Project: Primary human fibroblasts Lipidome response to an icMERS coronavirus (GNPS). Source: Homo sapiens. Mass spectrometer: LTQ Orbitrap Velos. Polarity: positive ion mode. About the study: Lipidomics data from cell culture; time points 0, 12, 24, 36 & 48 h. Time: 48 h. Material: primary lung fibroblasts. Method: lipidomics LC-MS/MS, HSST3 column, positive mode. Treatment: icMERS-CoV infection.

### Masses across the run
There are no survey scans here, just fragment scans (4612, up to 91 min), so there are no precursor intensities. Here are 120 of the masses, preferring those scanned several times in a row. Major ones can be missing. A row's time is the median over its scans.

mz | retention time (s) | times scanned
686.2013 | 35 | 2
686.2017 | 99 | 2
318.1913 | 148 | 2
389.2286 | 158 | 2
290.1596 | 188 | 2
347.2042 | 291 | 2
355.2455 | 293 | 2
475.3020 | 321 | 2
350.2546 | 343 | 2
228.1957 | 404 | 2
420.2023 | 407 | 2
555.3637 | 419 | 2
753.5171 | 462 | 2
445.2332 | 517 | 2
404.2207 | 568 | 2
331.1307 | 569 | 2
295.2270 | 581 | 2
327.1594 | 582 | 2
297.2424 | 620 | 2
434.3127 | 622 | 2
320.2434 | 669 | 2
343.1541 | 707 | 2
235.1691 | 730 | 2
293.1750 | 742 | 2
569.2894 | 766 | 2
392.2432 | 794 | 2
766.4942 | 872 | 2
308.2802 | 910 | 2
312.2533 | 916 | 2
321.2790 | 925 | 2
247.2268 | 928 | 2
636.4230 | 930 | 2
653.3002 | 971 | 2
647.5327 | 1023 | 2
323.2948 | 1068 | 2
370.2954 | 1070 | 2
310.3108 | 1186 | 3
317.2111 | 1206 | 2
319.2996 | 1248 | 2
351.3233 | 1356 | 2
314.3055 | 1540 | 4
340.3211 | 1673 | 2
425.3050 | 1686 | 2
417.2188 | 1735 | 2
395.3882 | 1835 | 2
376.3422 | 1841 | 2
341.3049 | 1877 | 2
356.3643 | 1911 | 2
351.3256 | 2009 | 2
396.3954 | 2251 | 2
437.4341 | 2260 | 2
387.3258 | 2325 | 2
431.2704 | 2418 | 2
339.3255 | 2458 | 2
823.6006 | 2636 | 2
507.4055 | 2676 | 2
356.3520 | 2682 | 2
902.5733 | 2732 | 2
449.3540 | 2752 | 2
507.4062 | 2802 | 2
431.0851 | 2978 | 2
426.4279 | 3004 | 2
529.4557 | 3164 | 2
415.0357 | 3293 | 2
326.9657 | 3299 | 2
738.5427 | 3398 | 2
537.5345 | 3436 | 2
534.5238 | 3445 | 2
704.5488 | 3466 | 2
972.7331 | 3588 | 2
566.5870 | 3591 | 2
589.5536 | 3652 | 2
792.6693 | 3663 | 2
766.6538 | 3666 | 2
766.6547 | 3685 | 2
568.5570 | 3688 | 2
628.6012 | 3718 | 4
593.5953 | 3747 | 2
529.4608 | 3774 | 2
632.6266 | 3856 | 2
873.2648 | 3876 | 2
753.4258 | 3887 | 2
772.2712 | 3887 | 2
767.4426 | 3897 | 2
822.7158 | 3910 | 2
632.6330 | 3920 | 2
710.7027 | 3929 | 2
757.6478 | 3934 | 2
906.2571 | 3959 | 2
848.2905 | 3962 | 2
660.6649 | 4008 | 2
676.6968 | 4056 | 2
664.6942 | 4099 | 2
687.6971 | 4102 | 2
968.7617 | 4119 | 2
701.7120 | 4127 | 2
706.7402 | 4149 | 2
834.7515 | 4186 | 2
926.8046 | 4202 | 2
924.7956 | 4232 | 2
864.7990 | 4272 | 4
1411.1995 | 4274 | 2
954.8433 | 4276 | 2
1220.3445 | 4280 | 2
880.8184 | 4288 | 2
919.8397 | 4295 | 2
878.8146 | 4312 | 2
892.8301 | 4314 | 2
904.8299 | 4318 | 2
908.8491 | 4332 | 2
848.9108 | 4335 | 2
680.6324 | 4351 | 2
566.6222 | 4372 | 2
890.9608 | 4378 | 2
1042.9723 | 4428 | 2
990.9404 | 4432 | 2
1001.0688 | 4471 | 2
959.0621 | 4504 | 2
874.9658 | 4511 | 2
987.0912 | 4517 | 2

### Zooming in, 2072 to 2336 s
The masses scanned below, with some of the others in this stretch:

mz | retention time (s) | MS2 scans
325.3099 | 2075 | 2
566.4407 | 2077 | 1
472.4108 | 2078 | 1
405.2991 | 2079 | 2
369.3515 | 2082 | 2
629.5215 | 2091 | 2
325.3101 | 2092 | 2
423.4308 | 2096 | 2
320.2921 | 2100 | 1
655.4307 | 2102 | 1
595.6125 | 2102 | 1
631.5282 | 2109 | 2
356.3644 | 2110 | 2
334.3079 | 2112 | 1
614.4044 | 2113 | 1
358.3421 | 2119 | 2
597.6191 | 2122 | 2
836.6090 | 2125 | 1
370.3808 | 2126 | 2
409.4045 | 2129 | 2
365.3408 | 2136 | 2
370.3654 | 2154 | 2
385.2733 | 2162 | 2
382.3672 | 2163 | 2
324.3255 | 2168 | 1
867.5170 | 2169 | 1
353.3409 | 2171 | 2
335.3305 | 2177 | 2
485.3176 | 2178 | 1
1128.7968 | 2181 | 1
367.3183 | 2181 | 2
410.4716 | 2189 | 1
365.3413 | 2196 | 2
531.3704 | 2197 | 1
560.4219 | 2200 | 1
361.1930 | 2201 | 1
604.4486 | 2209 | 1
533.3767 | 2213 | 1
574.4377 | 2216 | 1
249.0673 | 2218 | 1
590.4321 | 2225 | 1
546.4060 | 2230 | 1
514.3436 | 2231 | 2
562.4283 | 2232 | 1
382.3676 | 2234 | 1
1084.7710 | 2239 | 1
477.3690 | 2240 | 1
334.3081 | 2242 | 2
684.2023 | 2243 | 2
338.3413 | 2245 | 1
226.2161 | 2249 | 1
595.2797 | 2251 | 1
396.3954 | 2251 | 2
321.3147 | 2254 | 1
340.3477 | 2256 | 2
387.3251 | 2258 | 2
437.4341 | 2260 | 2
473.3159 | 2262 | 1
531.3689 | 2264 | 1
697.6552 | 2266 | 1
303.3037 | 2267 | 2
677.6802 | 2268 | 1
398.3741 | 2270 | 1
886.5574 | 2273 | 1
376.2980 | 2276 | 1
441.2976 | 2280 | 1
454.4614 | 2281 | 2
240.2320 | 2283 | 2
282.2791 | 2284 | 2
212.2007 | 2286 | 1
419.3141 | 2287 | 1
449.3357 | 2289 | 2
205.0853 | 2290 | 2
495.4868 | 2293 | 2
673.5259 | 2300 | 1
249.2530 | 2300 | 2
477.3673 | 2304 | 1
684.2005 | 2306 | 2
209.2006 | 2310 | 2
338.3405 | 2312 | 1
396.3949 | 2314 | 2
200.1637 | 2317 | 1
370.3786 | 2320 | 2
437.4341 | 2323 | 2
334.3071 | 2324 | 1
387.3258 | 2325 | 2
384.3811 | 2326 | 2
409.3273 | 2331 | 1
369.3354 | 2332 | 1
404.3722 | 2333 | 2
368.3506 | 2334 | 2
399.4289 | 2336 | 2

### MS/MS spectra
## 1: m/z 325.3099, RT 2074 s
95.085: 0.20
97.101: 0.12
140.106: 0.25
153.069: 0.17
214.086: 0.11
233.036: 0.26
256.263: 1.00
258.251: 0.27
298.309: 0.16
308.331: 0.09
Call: Best ion formula, uncertain: C21H41O2+. This scan alone may not settle the call. Much of the strong signal is not assigned to this ion.

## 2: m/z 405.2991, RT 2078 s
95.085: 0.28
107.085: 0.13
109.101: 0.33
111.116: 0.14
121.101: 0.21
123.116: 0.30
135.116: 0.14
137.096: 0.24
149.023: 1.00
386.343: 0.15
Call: Best ion formula, uncertain: C25H41O4+.
Peaks: m/z 95.085 C7H11+; m/z 107.085 C8H11+; m/z 109.101 C8H13+; m/z 111.116 C8H15+; m/z 121.101 C9H13+; m/z 123.116 C9H15+; m/z 135.116 C10H15+; m/z 137.096 C9H13O+; m/z 149.023 C8H5O3+

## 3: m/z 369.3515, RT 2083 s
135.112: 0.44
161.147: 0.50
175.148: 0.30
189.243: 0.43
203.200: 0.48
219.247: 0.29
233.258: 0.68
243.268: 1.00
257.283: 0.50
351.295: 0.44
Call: Ion formula C27H45+; adduct and structure open. This scan alone may not settle the call. Much of the strong signal is not assigned to this ion.

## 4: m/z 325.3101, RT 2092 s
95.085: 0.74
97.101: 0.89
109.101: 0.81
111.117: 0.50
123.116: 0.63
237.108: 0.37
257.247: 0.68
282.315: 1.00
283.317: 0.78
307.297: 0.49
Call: Best ion formula, uncertain: C21H41O2+.
Peaks: m/z 95.085 C7H11+; m/z 97.101 C7H13+; m/z 109.101 C8H13+; m/z 111.117 C8H15+; m/z 123.116 C9H15+; m/z 257.247 C16H33O2+ (C5H8 lost); m/z 307.297 C21H39O+ (H2O lost)

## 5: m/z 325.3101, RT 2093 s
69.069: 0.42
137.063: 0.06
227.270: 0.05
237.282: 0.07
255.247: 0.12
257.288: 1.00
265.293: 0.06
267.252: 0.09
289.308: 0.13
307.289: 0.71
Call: Best ion formula, uncertain: C21H41O2+. This scan alone may not settle the call.

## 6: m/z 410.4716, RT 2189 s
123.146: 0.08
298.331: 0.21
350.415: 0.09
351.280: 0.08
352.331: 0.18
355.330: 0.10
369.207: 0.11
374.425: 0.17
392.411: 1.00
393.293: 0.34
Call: Best ion formula, uncertain: C28H60N+. Much of the strong signal is not assigned to this ion.

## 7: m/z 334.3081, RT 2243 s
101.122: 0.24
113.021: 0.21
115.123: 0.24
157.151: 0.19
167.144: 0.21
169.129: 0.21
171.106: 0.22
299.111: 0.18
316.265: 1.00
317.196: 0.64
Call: Best ion formula, uncertain: C22H40NO+. This scan alone may not settle the call. Much of the strong signal is not assigned to this ion.

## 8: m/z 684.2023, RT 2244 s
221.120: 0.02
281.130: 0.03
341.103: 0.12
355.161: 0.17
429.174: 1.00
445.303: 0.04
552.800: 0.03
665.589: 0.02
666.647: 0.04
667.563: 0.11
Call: Likely siloxane background ion. This scan alone may not settle the call.

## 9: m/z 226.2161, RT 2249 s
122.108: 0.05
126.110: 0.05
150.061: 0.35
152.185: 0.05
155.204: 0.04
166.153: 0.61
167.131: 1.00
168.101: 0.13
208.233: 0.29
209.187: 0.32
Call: Best ion formula, uncertain: C14H28NO+. Much of the strong signal is not assigned to this ion.

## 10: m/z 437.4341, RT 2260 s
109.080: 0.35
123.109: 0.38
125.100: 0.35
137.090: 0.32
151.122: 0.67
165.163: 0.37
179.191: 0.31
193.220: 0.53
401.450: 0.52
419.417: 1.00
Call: Ion formula C29H57O2+; adduct and structure open. This scan alone may not settle the call. Much of the strong signal is not assigned to this ion.

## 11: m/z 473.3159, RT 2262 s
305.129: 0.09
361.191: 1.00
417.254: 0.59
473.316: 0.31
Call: Likely formula C29H45O3P ([M+H]+, ion C29H46O3P+). Likely class: Benzene and substituted derivatives.
Peaks: m/z 305.129 C17H22O3P+; m/z 361.191 C21H30O3P+; m/z 417.254 C25H38O3P+ (C4H8 lost); m/z 473.316 C29H46O3P+ (precursor)

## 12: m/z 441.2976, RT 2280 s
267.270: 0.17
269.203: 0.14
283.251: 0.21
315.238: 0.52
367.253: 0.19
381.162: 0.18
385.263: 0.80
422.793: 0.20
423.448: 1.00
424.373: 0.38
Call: Best ion formula, uncertain: C26H42NaO4+. This scan alone may not settle the call.

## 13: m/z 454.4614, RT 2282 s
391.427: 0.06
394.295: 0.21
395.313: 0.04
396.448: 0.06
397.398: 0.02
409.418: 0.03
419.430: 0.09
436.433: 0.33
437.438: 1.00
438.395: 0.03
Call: Ion formula C29H60NO2+; adduct and structure open.

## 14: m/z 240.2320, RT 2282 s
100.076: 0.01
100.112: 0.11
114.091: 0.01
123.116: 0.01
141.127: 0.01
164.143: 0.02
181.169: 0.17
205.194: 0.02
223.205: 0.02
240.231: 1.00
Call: Best ion formula, uncertain: C15H30NO+.

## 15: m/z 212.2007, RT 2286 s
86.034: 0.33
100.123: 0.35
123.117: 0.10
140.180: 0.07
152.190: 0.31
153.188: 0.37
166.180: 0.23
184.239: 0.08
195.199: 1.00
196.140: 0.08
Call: Best ion formula, uncertain: C13H26NO+. Much of the strong signal is not assigned to this ion.

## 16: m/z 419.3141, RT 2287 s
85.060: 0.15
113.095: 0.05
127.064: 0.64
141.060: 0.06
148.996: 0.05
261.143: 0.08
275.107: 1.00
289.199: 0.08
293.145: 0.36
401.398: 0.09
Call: Best ion formula, uncertain: C26H43O4+. This scan alone may not settle the call. Much of the strong signal is not assigned to this ion.

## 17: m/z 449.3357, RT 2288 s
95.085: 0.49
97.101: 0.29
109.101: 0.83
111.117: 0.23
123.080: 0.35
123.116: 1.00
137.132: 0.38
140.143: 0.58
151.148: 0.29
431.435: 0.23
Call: Small ions: 151.148 C11H19+, 140.143 C9H18N+, 137.132 C10H17+, 123.116 C9H15+, 111.117 C8H15+, 109.101 C8H13+, 97.101 C7H13+, 95.085 C7H11+. Candidate ion formulas, none certain: C26H45N2O4+ 0.22. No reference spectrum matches.

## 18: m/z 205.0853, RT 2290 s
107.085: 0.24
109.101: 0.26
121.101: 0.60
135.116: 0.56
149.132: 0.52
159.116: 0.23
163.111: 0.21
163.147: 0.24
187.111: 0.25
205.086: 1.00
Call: Ion formula C12H13O3+; adduct and structure open.

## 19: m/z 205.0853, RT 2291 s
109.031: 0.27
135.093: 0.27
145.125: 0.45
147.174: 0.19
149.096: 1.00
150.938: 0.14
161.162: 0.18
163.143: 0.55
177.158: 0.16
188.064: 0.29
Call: Ion formula C12H13O3+; adduct and structure open. This scan alone may not settle the call. Much of the strong signal is not assigned to this ion.

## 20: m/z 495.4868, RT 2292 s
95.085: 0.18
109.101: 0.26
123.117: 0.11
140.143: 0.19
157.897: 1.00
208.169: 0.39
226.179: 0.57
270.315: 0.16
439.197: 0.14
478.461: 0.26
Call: Best ion formula, uncertain: C31H63N2O2+. This scan alone may not settle the call.
Peaks: m/z 95.085 C7H11+; m/z 109.101 C8H13+; m/z 123.117 C9H15+; m/z 140.143 C9H18N+; m/z 208.169 C13H22NO+; m/z 226.179 C13H24NO2+; m/z 270.315 C18H40N+; m/z 478.461 C31H60NO2+ (NH3 lost)

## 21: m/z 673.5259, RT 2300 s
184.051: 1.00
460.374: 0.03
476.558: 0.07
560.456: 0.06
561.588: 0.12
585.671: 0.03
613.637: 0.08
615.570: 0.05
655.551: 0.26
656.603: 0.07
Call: Best ion formula, uncertain: C37H74N2O6P+.

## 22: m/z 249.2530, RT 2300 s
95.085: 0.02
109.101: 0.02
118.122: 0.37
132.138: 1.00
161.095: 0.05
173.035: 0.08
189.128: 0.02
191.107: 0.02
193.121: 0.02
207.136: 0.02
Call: Small ions: 132.138 C7H18NO+, 118.122 C6H16NO+. No confident formula. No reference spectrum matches.

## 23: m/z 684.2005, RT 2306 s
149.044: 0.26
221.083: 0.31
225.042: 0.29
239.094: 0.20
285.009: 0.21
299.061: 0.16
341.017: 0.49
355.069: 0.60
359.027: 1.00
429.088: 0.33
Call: Likely siloxane background ion.

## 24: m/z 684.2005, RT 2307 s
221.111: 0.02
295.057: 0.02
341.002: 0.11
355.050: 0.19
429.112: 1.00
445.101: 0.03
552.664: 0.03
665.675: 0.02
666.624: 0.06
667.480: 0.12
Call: Likely siloxane background ion. This scan alone may not settle the call.

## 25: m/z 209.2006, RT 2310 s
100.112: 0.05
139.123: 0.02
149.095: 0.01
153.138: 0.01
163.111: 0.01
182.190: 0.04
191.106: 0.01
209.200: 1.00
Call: Likely formula C13H24N2 ([M+H]+, ion C13H25N2+).
Peaks: m/z 100.112 C6H14N+; m/z 139.123 C8H15N2+ (C5H10 lost); m/z 153.138 C9H17N2+ (C4H8 lost); m/z 182.190 C12H24N+ (HCN lost); m/z 209.200 C13H25N2+ (precursor)

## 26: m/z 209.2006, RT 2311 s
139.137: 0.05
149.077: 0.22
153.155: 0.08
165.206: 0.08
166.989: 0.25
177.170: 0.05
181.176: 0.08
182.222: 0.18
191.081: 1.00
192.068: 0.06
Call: Ion formula C13H25N2+; adduct and structure open. This scan alone may not settle the call. Much of the strong signal is not assigned to this ion.

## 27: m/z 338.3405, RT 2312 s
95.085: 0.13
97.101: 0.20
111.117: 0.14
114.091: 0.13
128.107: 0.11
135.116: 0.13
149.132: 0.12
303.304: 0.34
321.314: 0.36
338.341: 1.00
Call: Tentatively the lipid FA 22:1 amide (C22H43NO, [M+H]+).
Peaks: m/z 95.085 C7H11+; m/z 97.101 C7H13+; m/z 111.117 C8H15+; m/z 114.091 C6H12NO+; m/z 128.107 C7H14NO+; m/z 135.116 C10H15+; m/z 149.132 C11H17+; m/z 303.304 C22H39+ (H2O + NH3 lost); m/z 321.314 C22H41O+ (NH3 lost); m/z 338.341 C22H44NO+ (precursor)

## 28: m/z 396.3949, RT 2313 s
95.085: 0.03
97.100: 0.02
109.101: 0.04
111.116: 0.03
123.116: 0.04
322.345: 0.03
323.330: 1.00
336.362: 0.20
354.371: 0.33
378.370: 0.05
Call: Candidate ion formulas, none certain: C24H50N3O+ 0.24. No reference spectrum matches.

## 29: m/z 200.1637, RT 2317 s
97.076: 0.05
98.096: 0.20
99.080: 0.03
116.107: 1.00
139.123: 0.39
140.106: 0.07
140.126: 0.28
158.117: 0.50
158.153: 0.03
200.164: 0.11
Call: Likely formula C11H21NO2 ([M+H]+, ion C11H22NO2+).
Peaks: m/z 98.096 C6H12N+; m/z 116.107 C6H14NO+ (C5H8O lost); m/z 140.106 C8H14NO+ (C3H8O lost); m/z 158.117 C8H16NO2+ (C3H6 lost); m/z 200.164 C11H22NO2+ (precursor)

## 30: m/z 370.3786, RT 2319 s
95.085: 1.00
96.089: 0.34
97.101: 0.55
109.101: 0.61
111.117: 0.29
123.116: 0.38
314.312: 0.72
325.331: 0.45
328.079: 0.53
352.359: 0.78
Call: Best ion formula, uncertain: C22H48N3O+. This scan alone may not settle the call.

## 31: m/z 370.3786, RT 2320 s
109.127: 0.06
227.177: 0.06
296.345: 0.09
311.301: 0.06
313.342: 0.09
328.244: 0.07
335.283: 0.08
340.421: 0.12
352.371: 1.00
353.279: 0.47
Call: Best ion formula, uncertain: C22H48N3O+. This scan alone may not settle the call.

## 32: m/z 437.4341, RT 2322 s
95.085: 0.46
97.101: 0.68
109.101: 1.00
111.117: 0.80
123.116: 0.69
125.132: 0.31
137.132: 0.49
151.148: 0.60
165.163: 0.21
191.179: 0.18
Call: Likely formula C29H56O2 ([M+H]+, ion C29H57O2+).
Peaks: m/z 95.085 C7H11+; m/z 97.101 C7H13+; m/z 109.101 C8H13+; m/z 111.117 C8H15+; m/z 123.116 C9H15+; m/z 125.132 C9H17+; m/z 137.132 C10H17+; m/z 151.148 C11H19+; m/z 165.163 C12H21+; m/z 191.179 C14H23+

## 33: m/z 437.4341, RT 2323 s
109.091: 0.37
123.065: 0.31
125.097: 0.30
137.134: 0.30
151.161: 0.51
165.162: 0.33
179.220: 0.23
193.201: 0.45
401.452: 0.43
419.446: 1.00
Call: Ion formula C29H57O2+; adduct and structure open. This scan alone may not settle the call. Much of the strong signal is not assigned to this ion.

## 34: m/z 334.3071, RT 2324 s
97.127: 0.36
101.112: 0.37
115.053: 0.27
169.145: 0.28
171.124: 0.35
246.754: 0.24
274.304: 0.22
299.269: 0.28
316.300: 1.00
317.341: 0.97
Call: Best ion formula, uncertain: C22H40NO+. This scan alone may not settle the call.

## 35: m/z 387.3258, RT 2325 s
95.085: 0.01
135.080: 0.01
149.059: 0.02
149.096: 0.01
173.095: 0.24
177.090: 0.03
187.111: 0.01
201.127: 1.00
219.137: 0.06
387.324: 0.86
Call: Best ion formula, uncertain: C26H43O2+.
Peaks: m/z 173.095 C12H13O+; m/z 201.127 C14H17O+; m/z 219.137 C14H19O2+; m/z 387.324 C26H43O2+ (precursor)

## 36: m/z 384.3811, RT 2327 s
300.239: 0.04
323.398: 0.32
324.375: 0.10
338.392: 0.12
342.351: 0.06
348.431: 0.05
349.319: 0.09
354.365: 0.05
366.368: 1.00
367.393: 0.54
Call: Ion formula C24H50NO2+; adduct and structure open. This scan alone may not settle the call.

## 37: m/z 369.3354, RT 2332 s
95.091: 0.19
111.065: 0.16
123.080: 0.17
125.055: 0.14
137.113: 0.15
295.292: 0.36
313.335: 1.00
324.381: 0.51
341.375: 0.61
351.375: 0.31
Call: Best ion formula, uncertain: C23H45O3+. This scan alone may not settle the call.

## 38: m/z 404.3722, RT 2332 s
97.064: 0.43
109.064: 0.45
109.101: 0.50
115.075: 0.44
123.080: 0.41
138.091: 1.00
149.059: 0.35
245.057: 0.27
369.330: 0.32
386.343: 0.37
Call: Candidate ion formulas, none certain: C23H50NO4+ 0.52. Assuming C23H50NO4+: fragments: 123.080 C8H11O+, 115.075 C6H11O2+, 109.101 C8H13+, 109.064 C7H9O+, 97.064 C6H9O+. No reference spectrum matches.

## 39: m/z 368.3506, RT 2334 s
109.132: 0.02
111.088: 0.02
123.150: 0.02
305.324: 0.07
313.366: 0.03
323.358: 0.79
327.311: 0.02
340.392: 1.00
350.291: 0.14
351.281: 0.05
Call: Best ion formula, uncertain: C23H46NO2+. This scan alone may not settle the call. Much of the strong signal is not assigned to this ion.

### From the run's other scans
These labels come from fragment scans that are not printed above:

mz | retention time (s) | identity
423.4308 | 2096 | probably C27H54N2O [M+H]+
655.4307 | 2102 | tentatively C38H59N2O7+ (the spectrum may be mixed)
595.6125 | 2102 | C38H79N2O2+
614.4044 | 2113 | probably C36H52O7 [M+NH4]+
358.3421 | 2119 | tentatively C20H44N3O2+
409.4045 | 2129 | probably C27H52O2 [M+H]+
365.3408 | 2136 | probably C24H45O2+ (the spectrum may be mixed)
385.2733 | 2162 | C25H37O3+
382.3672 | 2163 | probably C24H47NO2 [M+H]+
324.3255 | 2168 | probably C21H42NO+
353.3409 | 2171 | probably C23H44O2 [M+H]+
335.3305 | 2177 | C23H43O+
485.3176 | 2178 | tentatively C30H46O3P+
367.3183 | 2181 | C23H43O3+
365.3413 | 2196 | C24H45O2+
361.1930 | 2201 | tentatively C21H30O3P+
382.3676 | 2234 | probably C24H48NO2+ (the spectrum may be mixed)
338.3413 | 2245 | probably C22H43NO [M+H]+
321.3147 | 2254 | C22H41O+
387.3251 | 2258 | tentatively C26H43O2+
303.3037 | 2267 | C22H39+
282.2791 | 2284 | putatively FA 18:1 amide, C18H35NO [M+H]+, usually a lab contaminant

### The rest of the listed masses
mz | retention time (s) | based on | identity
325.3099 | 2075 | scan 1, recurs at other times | tentatively C21H41O2+ (the spectrum may be mixed) (perhaps background, or a peak's tail)
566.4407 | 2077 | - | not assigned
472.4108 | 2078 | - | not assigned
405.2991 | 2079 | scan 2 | tentatively C25H41O4+
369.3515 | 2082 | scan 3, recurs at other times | probably C27H45+ (the spectrum may be mixed) (perhaps background, or a peak's tail)
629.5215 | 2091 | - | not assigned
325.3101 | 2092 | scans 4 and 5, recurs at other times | tentatively C21H41O2+ (perhaps background, or a peak's tail)
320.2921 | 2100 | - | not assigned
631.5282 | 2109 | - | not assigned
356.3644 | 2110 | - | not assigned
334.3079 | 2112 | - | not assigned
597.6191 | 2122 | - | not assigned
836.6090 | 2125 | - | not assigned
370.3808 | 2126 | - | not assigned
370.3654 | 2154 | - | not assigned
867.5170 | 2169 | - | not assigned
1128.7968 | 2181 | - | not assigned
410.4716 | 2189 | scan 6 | tentatively C28H60N+ (the spectrum may be mixed)
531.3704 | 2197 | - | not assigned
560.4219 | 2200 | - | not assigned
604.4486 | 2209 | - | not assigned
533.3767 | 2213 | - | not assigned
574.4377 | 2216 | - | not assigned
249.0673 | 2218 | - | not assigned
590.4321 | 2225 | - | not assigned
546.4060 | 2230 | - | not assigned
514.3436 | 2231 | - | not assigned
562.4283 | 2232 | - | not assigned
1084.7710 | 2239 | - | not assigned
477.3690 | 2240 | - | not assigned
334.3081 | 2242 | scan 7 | tentatively C22H40NO+ (the spectrum may be mixed)
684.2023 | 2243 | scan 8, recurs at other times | probably a siloxane background ion (perhaps background, or a peak's tail)
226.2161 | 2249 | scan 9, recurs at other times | tentatively C14H28NO+ (the spectrum may be mixed) (perhaps background, or a peak's tail)
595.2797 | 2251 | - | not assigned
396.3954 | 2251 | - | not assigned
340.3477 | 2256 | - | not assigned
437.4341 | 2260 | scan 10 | probably C29H57O2+ (the spectrum may be mixed)
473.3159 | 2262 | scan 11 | probably C29H45O3P [M+H]+
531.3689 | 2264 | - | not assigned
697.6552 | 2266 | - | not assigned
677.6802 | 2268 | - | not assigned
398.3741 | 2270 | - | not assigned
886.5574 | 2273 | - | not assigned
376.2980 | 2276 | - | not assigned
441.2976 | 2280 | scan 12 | tentatively C26H42NaO4+
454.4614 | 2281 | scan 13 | probably C29H60NO2+
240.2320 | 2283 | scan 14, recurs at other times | tentatively C15H30NO+ (perhaps background, or a peak's tail)
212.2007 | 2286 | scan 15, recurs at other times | tentatively C13H26NO+ (the spectrum may be mixed) (perhaps background, or a peak's tail)
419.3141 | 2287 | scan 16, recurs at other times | tentatively C26H43O4+ (the spectrum may be mixed) (perhaps background, or a peak's tail)
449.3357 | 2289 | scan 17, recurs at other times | not assigned (perhaps background, or a peak's tail)
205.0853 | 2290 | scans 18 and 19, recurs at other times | probably C12H13O3+ (perhaps background, or a peak's tail)
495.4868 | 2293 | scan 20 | tentatively C31H63N2O2+
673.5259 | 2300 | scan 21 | tentatively C37H74N2O6P+
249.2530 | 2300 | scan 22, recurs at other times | not assigned (perhaps background, or a peak's tail)
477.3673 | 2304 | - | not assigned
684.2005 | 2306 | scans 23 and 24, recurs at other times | probably a siloxane background ion (perhaps background, or a peak's tail)
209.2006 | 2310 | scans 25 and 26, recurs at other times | probably C13H24N2 [M+H]+ (perhaps background, or a peak's tail)
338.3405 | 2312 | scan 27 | tentatively FA 22:1 amide, C22H43NO [M+H]+, usually a lab contaminant
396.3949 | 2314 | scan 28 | not assigned
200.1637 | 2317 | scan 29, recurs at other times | probably C11H21NO2 [M+H]+ (perhaps background, or a peak's tail)
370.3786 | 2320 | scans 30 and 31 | tentatively C22H48N3O+
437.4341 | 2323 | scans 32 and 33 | probably C29H56O2 [M+H]+
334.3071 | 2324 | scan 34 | tentatively C22H40NO+
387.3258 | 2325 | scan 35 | tentatively C26H43O2+
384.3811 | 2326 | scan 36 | probably C24H50NO2+
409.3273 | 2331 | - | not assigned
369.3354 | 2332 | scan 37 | tentatively C23H45O3+
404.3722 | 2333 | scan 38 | not assigned
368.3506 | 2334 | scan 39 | tentatively C23H46NO2+ (the spectrum may be mixed)
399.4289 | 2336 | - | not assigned